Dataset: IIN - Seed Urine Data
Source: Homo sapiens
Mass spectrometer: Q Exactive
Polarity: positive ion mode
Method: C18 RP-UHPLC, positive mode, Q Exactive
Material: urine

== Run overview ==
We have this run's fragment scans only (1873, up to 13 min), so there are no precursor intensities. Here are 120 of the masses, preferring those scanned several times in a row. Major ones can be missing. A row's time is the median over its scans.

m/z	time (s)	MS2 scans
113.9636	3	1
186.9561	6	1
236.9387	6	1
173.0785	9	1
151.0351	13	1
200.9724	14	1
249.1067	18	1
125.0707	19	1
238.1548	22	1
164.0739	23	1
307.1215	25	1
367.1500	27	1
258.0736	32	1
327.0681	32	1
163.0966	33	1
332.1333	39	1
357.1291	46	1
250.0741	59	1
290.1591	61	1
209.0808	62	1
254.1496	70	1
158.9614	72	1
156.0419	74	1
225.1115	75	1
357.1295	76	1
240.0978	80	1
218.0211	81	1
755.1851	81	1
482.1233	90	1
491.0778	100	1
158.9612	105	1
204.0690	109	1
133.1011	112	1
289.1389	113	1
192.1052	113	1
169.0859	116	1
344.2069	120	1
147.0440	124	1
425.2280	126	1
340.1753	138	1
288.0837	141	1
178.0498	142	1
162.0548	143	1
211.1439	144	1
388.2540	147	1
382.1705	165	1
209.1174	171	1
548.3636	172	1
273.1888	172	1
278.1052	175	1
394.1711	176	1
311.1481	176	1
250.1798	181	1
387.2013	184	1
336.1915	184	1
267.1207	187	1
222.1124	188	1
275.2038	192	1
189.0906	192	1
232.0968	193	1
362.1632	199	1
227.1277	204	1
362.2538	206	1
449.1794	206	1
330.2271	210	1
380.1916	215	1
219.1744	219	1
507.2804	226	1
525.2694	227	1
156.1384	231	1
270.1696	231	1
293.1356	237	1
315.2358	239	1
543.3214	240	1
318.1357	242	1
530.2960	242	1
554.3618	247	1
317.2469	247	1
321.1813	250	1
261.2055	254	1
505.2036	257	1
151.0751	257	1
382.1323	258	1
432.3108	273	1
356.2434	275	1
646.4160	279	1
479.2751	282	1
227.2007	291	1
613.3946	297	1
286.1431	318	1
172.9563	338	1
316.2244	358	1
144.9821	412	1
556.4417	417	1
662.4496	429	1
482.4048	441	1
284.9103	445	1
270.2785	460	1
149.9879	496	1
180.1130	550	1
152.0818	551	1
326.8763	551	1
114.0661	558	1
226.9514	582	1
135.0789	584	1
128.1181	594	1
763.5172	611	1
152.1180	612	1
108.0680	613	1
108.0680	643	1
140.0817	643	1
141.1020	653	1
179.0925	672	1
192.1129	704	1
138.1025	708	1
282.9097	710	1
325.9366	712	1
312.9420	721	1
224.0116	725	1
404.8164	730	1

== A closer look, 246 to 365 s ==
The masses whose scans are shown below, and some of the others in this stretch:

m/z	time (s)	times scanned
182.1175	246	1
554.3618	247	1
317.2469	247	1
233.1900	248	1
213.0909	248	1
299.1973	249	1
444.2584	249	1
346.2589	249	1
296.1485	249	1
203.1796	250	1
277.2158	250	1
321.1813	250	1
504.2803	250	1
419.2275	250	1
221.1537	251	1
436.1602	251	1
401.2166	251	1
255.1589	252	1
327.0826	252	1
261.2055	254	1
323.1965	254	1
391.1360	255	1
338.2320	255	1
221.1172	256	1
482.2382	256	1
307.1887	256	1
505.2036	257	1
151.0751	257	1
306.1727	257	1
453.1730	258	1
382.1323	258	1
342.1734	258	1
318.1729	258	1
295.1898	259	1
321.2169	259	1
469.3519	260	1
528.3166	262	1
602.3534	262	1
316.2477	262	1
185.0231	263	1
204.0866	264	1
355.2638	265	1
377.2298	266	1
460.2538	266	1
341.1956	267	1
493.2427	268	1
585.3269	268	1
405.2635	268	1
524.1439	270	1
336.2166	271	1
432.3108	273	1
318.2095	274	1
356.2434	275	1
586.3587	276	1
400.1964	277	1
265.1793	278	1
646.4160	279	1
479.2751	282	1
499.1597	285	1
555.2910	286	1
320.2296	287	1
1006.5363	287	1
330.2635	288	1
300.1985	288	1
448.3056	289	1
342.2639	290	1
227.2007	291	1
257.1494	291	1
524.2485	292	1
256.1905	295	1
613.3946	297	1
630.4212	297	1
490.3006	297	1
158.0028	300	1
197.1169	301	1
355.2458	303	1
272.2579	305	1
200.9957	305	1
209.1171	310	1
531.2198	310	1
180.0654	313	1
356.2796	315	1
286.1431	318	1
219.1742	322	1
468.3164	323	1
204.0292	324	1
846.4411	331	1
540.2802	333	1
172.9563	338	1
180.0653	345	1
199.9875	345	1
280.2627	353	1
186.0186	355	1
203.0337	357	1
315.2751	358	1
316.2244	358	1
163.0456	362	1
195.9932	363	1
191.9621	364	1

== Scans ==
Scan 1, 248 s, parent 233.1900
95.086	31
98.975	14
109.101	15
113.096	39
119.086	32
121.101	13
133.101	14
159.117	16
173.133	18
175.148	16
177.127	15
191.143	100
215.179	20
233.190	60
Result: The ion is C16H25O+.
Fragment ions: 233.190 precursor; 215.179 C16H23+ (loss of H2O); 191.143 C13H19O+ (loss of C3H6); 177.127 C12H17O+ (loss of C4H8); 175.148 C13H19+ (loss of C3H6O); 173.133 C13H17+ (loss of C3H8O); 159.117 C12H15+ (loss of C4H10O); 133.101 C10H13+; 121.101 C9H13+; 119.086 C9H11+; 113.096 C7H13O+; 109.101 C8H13+; 95.086 C7H11+

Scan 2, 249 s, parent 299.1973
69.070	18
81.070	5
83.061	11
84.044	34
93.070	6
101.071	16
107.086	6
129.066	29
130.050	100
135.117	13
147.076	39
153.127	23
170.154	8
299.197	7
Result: The ion is C15H27N2O4+. Class: Carboxylic acids and derivatives.
Fragment ions: 299.197 precursor; 170.154 C10H20NO+; 153.127 C10H17O+; 147.076 C5H11N2O3+; 135.117 C10H15+; 130.050 C5H8NO3+; 129.066 C5H9N2O2+; 107.086 C8H11+; 101.071 C4H9N2O+; 93.070 C7H9+; 84.044 C4H6NO+; 83.061 C4H7N2+; 81.070 C6H9+; 69.070 C5H9+

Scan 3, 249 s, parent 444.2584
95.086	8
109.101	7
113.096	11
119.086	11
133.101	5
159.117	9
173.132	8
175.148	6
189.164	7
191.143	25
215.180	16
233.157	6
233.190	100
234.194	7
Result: Likely formula C22H34O8 ([M+NH4]+, ion C22H38NO8+).
Fragment ions: 233.190 C16H25O+; 215.180 C16H23+; 191.143 C13H19O+; 189.164 C14H21+; 175.148 C13H19+; 173.132 C13H17+; 159.117 C12H15+; 133.101 C10H13+; 119.086 C9H11+; 113.096 C7H13O+; 109.101 C8H13+; 95.086 C7H11+

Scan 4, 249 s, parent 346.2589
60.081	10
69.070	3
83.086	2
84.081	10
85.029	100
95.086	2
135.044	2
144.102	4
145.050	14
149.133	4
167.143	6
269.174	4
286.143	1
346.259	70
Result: CAR 11:0;O, C18H35NO5, [M+H]+; acylcarnitine by its class-specific fragments.
Fragment ions: 346.259 precursor; 167.143 C11H19O+; 145.050 C6H9O4+; 144.102 C7H14NO2+; 85.029 C4H5O2+; 84.081 C5H10N+; 60.081 C3H10N+

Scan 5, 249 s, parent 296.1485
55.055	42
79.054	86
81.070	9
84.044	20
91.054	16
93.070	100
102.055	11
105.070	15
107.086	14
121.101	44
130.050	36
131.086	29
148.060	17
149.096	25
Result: Likely formula C15H21NO5 ([M+H]+, ion C15H22NO5+). Class: Carboxylic acids and derivatives.
Fragment ions: 149.096 C10H13O+; 148.060 C5H10NO4+; 131.086 C10H11+; 130.050 C5H8NO3+; 121.101 C9H13+; 107.086 C8H11+; 105.070 C8H9+; 102.055 C4H8NO2+; 93.070 C7H9+; 91.054 C7H7+; 84.044 C4H6NO+; 81.070 C6H9+; 79.054 C6H7+; 55.055 C4H7+

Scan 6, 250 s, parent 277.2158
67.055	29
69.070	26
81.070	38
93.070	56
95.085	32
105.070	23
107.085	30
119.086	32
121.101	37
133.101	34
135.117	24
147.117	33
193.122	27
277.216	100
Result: The ion is C18H29O2+.
Fragment ions: 277.216 precursor; 193.122 C12H17O2+ (loss of C6H12); 147.117 C11H15+; 135.117 C10H15+; 133.101 C10H13+; 121.101 C9H13+; 119.086 C9H11+; 107.085 C8H11+; 105.070 C8H9+; 95.085 C7H11+; 93.070 C7H9+; 81.070 C6H9+; 69.070 C5H9+; 67.055 C5H7+

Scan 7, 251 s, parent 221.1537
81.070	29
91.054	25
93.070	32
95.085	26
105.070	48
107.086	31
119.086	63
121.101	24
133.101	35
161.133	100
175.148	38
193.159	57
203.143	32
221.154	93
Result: The ion is C14H21O2+.
Fragment ions: 221.154 precursor; 203.143 C14H19O+ (loss of H2O); 193.159 C13H21O+ (loss of CO); 175.148 C13H19+ (loss of CH2O2); 161.133 C12H17+ (loss of C2H4O2); 133.101 C10H13+ (loss of C4H8O2); 121.101 C9H13+; 119.086 C9H11+; 107.086 C8H11+; 105.070 C8H9+; 95.085 C7H11+; 93.070 C7H9+; 91.054 C7H7+; 81.070 C6H9+

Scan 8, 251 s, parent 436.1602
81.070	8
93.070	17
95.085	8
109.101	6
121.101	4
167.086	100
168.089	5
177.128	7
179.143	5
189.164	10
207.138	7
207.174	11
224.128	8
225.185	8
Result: Ion formula probably C21H26NO9+.
Fragment ions: 224.128 C12H18NO3+; 207.138 C13H19O2+; 189.164 C14H21+; 179.143 C12H19O+; 177.128 C12H17O+; 167.086 C13H11+; 121.101 C9H13+; 109.101 C8H13+; 95.085 C7H11+; 93.070 C7H9+; 81.070 C6H9+

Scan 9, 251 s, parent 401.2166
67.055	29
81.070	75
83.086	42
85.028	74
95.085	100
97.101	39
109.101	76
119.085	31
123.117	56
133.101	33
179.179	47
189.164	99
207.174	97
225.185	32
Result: The ion is C20H33O8+.
Fragment ions: 225.185 C14H25O2+; 207.174 C14H23O+; 189.164 C14H21+; 179.179 C13H23+; 133.101 C10H13+; 123.117 C9H15+; 119.085 C9H11+; 109.101 C8H13+; 97.101 C7H13+; 95.085 C7H11+; 85.028 C4H5O2+; 83.086 C6H11+; 81.070 C6H9+; 67.055 C5H7+

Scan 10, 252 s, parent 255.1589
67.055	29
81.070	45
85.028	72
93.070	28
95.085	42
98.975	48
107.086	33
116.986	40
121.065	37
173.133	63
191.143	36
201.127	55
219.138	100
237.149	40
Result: Likely formula C14H22O4 ([M+H]+, ion C14H23O4+).
Fragment ions: 237.149 C14H21O3+ (loss of H2O); 219.138 C14H19O2+ (loss of 2 H2O); 201.127 C14H17O+ (loss of 3 H2O); 191.143 C13H19O+ (loss of CH2O2 + H2O); 173.133 C13H17+; 121.065 C8H9O+; 107.086 C8H11+; 95.085 C7H11+; 93.070 C7H9+; 85.028 C4H5O2+; 81.070 C6H9+; 67.055 C5H7+

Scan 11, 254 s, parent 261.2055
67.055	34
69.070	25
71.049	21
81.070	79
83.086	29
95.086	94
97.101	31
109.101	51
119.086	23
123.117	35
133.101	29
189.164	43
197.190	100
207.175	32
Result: Likely formula C14H28O4 ([M+H]+, ion C14H29O4+).
Chance of each structure for C14H28O4 [M+H]+: 2,14-dihydroxytetradecanoic acid, O=C(O)C(O)CCCCCCCCCCCCO (0.43); none of these (0.57)
Fragment ions: 207.175 C14H23O+ (loss of 3 H2O); 197.190 C13H25O+ (loss of CH2O2 + H2O); 189.164 C14H21+; 133.101 C10H13+; 123.117 C9H15+; 119.086 C9H11+; 109.101 C8H13+; 97.101 C7H13+; 95.086 C7H11+; 83.086 C6H11+; 81.070 C6H9+; 71.049 C4H7O+; 69.070 C5H9+; 67.055 C5H7+

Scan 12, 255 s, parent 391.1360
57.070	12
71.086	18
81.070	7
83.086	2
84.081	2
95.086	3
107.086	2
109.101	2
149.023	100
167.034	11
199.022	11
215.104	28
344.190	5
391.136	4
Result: Likely formula C18H24O8 ([M+Na]+, ion C18H24NaO8+). Class: Organooxygen compounds.
Fragment ions: 391.136 precursor; 215.104 C12H16NaO2+; 199.022 C6H8NaO6+; 167.034 C8H7O4+; 149.023 C8H5O3+; 81.070 C6H9+; 71.086 C5H11+; 57.070 C4H9+

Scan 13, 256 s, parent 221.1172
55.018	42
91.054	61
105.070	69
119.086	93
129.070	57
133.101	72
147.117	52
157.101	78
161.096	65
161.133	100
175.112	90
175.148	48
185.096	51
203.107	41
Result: The ion is C13H17O3+.
Fragment ions: 203.107 C13H15O2+ (loss of H2O); 185.096 C13H13O+ (loss of 2 H2O); 175.112 C12H15O+ (loss of CH2O2); 161.096 C11H13O+ (loss of C2H4O2); 157.101 C12H13+ (loss of CH2O2 + H2O); 147.117 C11H15+ (loss of C2H2O3); 133.101 C10H13+ (loss of C3H4O3); 129.070 C10H9+ (loss of C3H8O3); 119.086 C9H11+; 105.070 C8H9+; 91.054 C7H7+; 55.018 C3H3O+

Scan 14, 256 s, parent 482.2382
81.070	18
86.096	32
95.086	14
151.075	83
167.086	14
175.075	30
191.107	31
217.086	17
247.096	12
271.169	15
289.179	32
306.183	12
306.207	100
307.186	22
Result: The ion is C24H36NO9+. Another ion of the same compound would help confirm this.
Fragment ions: 306.207 C18H28NO3+; 306.183 C18H26O4+•; 289.179 C18H25O3+; 271.169 C18H23O2+; 247.096 C14H15O4+; 217.086 C13H13O3+; 191.107 C12H15O2+; 175.075 C11H11O2+; 167.086 C13H11+; 151.075 C9H11O2+; 95.086 C7H11+; 86.096 C5H12N+; 81.070 C6H9+

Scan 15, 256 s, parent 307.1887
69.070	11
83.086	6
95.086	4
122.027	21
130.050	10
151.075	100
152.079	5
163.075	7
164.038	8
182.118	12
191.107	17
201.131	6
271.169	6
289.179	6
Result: Likely formula C18H26O4 ([M+H]+, ion C18H27O4+).
Chance of each structure for C18H26O4 [M+H]+: 5'-Carboxy-gamma-chromanol, Cc1c(O)cc2c(c1C)OC(C)(CCCC(C)C(=O)O)CC2 (0.43); none of these (0.57)
Fragment ions: 289.179 C18H25O3+ (loss of H2O); 271.169 C18H23O2+ (loss of 2 H2O); 191.107 C12H15O2+; 163.075 C10H11O2+; 151.075 C9H11O2+; 83.086 C6H11+; 69.070 C5H9+

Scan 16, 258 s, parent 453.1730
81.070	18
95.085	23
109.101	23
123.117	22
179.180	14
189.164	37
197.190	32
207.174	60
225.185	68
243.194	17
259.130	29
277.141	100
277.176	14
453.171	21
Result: Likely formula C20H30O10 ([M+Na]+, ion C20H30NaO10+).
Fragment ions: 453.171 precursor; 277.141 C14H22NaO4+; 259.130 C14H20NaO3+; 243.194 C14H27O3+; 225.185 C14H25O2+; 207.174 C14H23O+; 197.190 C13H25O+; 189.164 C14H21+; 179.180 C13H23+; 123.117 C9H15+; 109.101 C8H13+; 95.085 C7H11+; 81.070 C6H9+

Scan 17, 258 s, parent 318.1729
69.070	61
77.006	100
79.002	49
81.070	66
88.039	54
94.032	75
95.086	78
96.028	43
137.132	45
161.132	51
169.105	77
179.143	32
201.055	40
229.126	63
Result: Likely formula C15H27NO4S ([M+H]+, ion C15H28NO4S+). Class: Carboxylic acids and derivatives.
Chance of each structure for C15H27NO4S [M+H]+: CCCCCCC=CCC(CC(=O)O)SCC(N)C(=O)O (in silico) (0.05); CCCCCCCC1CC(SCC(N)C(=O)O)CC(=O)O1 (in silico) (0.05); none of these (0.90)
Fragment ions: 229.126 C12H21O2S+ (loss of C3H7NO2); 179.143 C12H19O+; 169.105 C10H17S+; 161.132 C12H17+; 137.132 C10H17+; 95.086 C7H11+; 94.032 C2H8NOS+; 88.039 C3H6NO2+; 81.070 C6H9+; 77.006 C2H5OS+; 69.070 C5H9+

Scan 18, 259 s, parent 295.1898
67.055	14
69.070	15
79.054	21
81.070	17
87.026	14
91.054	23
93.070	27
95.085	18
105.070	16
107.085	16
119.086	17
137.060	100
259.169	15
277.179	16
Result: The ion is C17H27O4+.
Chance of each structure for C17H26O4 [M+H]+: 6-Gingerol, CCCCCC(O)CC(=O)CCc1ccc(O)c(OC)c1 (0.38); Nordihydrocapsiate, COc1cc(COC(=O)CCCCCC(C)C)ccc1O (0.05); none of these (0.57)
Fragment ions: 277.179 C17H25O3+ (loss of H2O); 259.169 C17H23O2+ (loss of 2 H2O); 137.060 C8H9O2+; 119.086 C9H11+; 107.085 C8H11+; 105.070 C8H9+; 95.085 C7H11+; 93.070 C7H9+; 91.054 C7H7+; 81.070 C6H9+; 79.054 C6H7+; 69.070 C5H9+; 67.055 C5H7+

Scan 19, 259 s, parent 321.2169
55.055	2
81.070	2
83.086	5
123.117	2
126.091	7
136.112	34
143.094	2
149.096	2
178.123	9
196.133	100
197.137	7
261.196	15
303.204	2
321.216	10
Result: Ion formula probably C18H29N2O3+.
Fragment ions: 321.216 precursor; 261.196 C16H25N2O+ (loss of C2H4O2); 196.133 C11H18NO2+; 178.123 C11H16NO+; 136.112 C9H14N+; 126.091 C7H12NO+; 83.086 C6H11+

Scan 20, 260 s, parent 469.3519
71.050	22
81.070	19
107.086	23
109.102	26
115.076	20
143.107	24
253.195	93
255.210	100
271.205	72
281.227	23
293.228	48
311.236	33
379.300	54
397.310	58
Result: Likely formula C27H48O6 ([M+H]+, ion C27H49O6+). Class: Steroids and steroid derivatives.
Fragment ions: 397.310 C27H41O2+; 379.300 C27H39O+; 255.210 C19H27+; 253.195 C19H25+; 143.107 C8H15O2+; 115.076 C6H11O2+; 109.102 C8H13+; 107.086 C8H11+; 81.070 C6H9+; 71.050 C4H7O+

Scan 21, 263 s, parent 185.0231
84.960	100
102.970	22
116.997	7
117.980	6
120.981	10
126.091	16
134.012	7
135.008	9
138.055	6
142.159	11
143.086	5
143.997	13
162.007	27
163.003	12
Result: Likely calcium adduct ion: CaC5H9N2O3+.

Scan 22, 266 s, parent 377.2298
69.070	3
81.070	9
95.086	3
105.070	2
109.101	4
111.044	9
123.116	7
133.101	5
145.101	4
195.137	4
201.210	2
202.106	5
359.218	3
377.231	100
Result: Likely formula C20H34O5 ([M+Na]+, ion C20H34NaO5+). Class: Prenol lipids.
Fragment ions: 377.231 precursor; 359.218 C20H32NaO4+ (loss of H2O); 195.137 C12H19O2+; 145.101 C11H13+; 133.101 C10H13+; 123.116 C9H15+; 111.044 C6H7O2+; 109.101 C8H13+; 105.070 C8H9+; 95.086 C7H11+; 81.070 C6H9+; 69.070 C5H9+

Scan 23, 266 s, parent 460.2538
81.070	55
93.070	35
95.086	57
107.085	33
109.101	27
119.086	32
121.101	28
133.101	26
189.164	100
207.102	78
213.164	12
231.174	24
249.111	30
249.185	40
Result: Likely formula C22H34O9 ([M+NH4]+, ion C22H38NO9+).
Fragment ions: 249.185 C16H25O2+; 231.174 C16H23O+; 213.164 C16H21+; 207.102 C12H15O3+; 189.164 C14H21+; 133.101 C10H13+; 121.101 C9H13+; 119.086 C9H11+; 109.101 C8H13+; 107.085 C8H11+; 95.086 C7H11+; 93.070 C7H9+; 81.070 C6H9+

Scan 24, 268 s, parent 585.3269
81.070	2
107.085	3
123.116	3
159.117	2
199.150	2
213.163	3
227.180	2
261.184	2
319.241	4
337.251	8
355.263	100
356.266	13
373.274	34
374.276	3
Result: Cholic acid glucuronide, C30H48O11, [M+H]+, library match (level 2). SMILES CC(CCC(=O)O)C1CCC2C3C(O)CC4CC(OC5OC(C(=O)O)C(O)C(O)C5O)CCC4(C)C3CC(O)C12C No standard was run, so an isomer is possible.
Fragment ions: 373.274 C24H37O3+; 355.263 C24H35O2+; 319.241 C24H31+; 261.184 C17H25O2+; 227.180 C17H23+; 213.163 C16H21+; 159.117 C12H15+; 107.085 C8H11+

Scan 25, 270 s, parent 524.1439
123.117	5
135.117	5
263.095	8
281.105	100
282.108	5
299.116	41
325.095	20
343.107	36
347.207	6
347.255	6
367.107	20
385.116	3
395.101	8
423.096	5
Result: Ranked ion formulas (unconfirmed): C20H32NO11P2+, score 0.89. Under C20H32NO11P2+: assigned product ions: 423.096 C16H25O9P2+, 395.101 C15H25O8P2+, 367.107 C14H25O7P2+, 347.207 C17H31O7+, 343.107 C12H25O7P2+, 299.116 C11H25O5P2+, 281.105 C11H23O4P2+, 263.095 C11H21O3P2+, 135.117 C10H15+, 123.117 C9H15+.

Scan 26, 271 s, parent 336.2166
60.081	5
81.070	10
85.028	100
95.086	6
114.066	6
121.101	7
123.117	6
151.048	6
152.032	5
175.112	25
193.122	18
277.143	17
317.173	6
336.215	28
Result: Ion formula probably C19H30NO4+.
Fragment ions: 336.215 precursor; 277.143 C16H21O4+ (loss of C3H9N); 193.122 C12H17O2+; 175.112 C12H15O+; 123.117 C9H15+; 121.101 C9H13+; 95.086 C7H11+; 85.028 C4H5O2+; 81.070 C6H9+; 60.081 C3H10N+

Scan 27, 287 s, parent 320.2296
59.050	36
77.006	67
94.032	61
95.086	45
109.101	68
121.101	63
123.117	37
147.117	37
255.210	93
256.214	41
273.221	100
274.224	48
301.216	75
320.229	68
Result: Small ions: 123.117 C9H15+, 121.101 C9H13+, 109.101 C8H13+, 95.086 C7H11+, 59.050 C3H7O+.

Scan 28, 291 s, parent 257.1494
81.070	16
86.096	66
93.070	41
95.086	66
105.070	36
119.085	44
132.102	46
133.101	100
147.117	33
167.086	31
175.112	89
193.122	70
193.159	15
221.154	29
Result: Ion formula probably C12H21N2O4+.
Fragment ions: 147.117 C11H15+; 133.101 C10H13+; 132.102 C6H14NO2+; 119.085 C9H11+; 105.070 C8H9+; 95.086 C7H11+; 93.070 C7H9+; 86.096 C5H12N+; 81.070 C6H9+

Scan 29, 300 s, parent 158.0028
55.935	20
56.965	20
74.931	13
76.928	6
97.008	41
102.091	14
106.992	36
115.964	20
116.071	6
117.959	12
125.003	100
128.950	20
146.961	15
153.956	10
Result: Unknown.

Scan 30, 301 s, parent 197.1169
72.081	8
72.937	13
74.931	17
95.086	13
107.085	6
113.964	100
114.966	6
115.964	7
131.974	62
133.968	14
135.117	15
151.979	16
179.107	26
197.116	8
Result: The ion is C11H17O3+. Some main peaks are unassigned, so the spectrum may be mixed.

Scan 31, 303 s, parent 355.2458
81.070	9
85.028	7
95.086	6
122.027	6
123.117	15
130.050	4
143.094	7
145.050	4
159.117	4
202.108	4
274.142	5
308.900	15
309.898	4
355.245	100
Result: Small ions: 159.117 C12H15+, 145.050 C6H9O4+, 130.050 C5H8NO3+, 123.117 C9H15+, 95.086 C7H11+, 85.028 C4H5O2+, 81.070 C6H9+.

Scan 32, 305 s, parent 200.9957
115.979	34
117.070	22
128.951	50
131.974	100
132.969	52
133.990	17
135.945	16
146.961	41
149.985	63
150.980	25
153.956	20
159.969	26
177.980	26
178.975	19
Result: Reads as inorganic or metal-containing ion.

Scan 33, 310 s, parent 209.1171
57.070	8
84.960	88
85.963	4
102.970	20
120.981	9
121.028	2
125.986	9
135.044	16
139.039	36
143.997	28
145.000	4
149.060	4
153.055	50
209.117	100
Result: The ion is C12H17O3+. A better scan would help confirm this.

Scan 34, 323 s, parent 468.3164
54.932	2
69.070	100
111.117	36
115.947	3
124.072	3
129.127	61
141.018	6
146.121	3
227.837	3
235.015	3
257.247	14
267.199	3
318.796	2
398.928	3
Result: Ranked ion formulas (unconfirmed): C22H46NO9+, score 0.77. Top candidate: [M+NH4]+ of C22H42O9. Under C22H46NO9+: assigned product ions: 257.247 C16H33O2+, 141.018 C6H5O4+, 129.127 C8H17O+, 111.117 C8H15+, 69.070 C5H9+.

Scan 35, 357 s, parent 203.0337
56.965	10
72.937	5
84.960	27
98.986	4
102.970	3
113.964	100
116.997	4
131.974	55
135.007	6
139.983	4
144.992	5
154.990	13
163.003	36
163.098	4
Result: Reads as inorganic or metal-containing ion.

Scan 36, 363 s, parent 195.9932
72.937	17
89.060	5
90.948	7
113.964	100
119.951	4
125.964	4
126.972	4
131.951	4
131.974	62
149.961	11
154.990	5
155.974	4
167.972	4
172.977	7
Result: Reads as inorganic or metal-containing ion.

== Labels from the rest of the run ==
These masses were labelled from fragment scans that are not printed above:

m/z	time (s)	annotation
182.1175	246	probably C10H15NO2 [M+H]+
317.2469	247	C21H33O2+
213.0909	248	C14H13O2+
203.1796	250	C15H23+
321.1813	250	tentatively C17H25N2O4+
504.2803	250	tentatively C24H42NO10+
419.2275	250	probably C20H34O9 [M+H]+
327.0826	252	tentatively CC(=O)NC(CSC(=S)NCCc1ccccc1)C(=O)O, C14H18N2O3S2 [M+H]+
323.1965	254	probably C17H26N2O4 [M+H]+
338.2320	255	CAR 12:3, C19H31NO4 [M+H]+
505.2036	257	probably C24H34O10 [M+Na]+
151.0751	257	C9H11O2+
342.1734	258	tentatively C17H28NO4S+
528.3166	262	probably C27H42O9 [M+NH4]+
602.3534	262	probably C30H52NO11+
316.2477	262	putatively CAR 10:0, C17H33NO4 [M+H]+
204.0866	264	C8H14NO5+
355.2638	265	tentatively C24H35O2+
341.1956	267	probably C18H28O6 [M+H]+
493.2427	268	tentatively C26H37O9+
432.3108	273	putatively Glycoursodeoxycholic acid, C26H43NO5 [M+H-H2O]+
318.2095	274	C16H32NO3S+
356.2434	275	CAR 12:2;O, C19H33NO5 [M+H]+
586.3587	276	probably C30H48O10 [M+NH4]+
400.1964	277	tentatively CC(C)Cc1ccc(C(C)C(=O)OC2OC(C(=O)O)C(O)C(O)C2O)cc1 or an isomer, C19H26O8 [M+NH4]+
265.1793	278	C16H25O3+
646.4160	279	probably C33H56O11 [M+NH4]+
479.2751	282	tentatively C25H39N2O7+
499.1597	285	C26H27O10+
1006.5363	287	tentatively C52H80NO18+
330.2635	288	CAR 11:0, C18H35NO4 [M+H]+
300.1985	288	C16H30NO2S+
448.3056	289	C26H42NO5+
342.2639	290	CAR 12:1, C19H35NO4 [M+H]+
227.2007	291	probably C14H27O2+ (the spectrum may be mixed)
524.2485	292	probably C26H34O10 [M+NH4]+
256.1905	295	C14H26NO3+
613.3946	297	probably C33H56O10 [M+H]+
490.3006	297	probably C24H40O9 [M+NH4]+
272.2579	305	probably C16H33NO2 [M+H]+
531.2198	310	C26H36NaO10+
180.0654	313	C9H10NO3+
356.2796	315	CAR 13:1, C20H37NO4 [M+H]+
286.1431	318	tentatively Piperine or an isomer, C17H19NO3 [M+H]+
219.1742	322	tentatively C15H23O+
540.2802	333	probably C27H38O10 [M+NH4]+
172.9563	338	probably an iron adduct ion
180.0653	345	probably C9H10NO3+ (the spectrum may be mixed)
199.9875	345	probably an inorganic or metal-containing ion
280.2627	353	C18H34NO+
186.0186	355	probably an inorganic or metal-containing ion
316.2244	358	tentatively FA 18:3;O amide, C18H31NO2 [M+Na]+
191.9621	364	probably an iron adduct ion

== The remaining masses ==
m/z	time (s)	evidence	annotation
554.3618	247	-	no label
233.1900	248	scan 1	C16H25O+
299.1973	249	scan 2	C15H27N2O4+
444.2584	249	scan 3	probably C22H34O8 [M+NH4]+
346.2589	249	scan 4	CAR 11:0;O, C18H35NO5 [M+H]+
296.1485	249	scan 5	probably C15H21NO5 [M+H]+
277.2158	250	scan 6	C18H29O2+
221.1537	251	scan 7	C14H21O2+
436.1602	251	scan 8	tentatively C21H26NO9+
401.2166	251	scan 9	C20H33O8+
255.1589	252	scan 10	probably C14H22O4 [M+H]+
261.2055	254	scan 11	probably C14H28O4 [M+H]+
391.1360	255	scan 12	probably C18H24O8 [M+Na]+
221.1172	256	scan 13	C13H17O3+
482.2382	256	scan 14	probably C24H36NO9+
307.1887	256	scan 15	probably C18H26O4 [M+H]+
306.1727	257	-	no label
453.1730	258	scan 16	probably C20H30O10 [M+Na]+
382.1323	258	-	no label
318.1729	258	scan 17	probably C15H27NO4S [M+H]+
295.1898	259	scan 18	C17H27O4+
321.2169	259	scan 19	tentatively C18H29N2O3+
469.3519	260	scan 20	probably C27H48O6 [M+H]+
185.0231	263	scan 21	probably a calcium adduct ion
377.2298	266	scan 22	probably C20H34O5 [M+Na]+
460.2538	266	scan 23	probably C22H34O9 [M+NH4]+
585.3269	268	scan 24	putatively Cholic acid glucuronide or an isomer, C30H48O11 [M+H]+
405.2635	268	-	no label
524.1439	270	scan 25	no label
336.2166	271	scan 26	tentatively C19H30NO4+
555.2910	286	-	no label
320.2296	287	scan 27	no label
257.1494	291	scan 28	tentatively C12H21N2O4+
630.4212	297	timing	probably [M+NH4]+ of the molecule that gives 613.3946 (C33H56O10)
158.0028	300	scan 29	no label
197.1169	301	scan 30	probably C11H17O3+ (the spectrum may be mixed)
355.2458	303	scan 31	no label
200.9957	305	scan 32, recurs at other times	probably an inorganic or metal-containing ion (perhaps background, or a peak's tail)
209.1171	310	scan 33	probably C12H17O3+
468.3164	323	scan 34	no label
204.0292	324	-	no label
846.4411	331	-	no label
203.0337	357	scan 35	probably an inorganic or metal-containing ion
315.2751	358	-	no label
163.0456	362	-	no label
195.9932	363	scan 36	probably an inorganic or metal-containing ion

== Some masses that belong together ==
- At 297 s, 2 masses probably come from one molecule, C33H56O10: 613.3946 [M+H]+ and 630.4212 [M+NH4]+.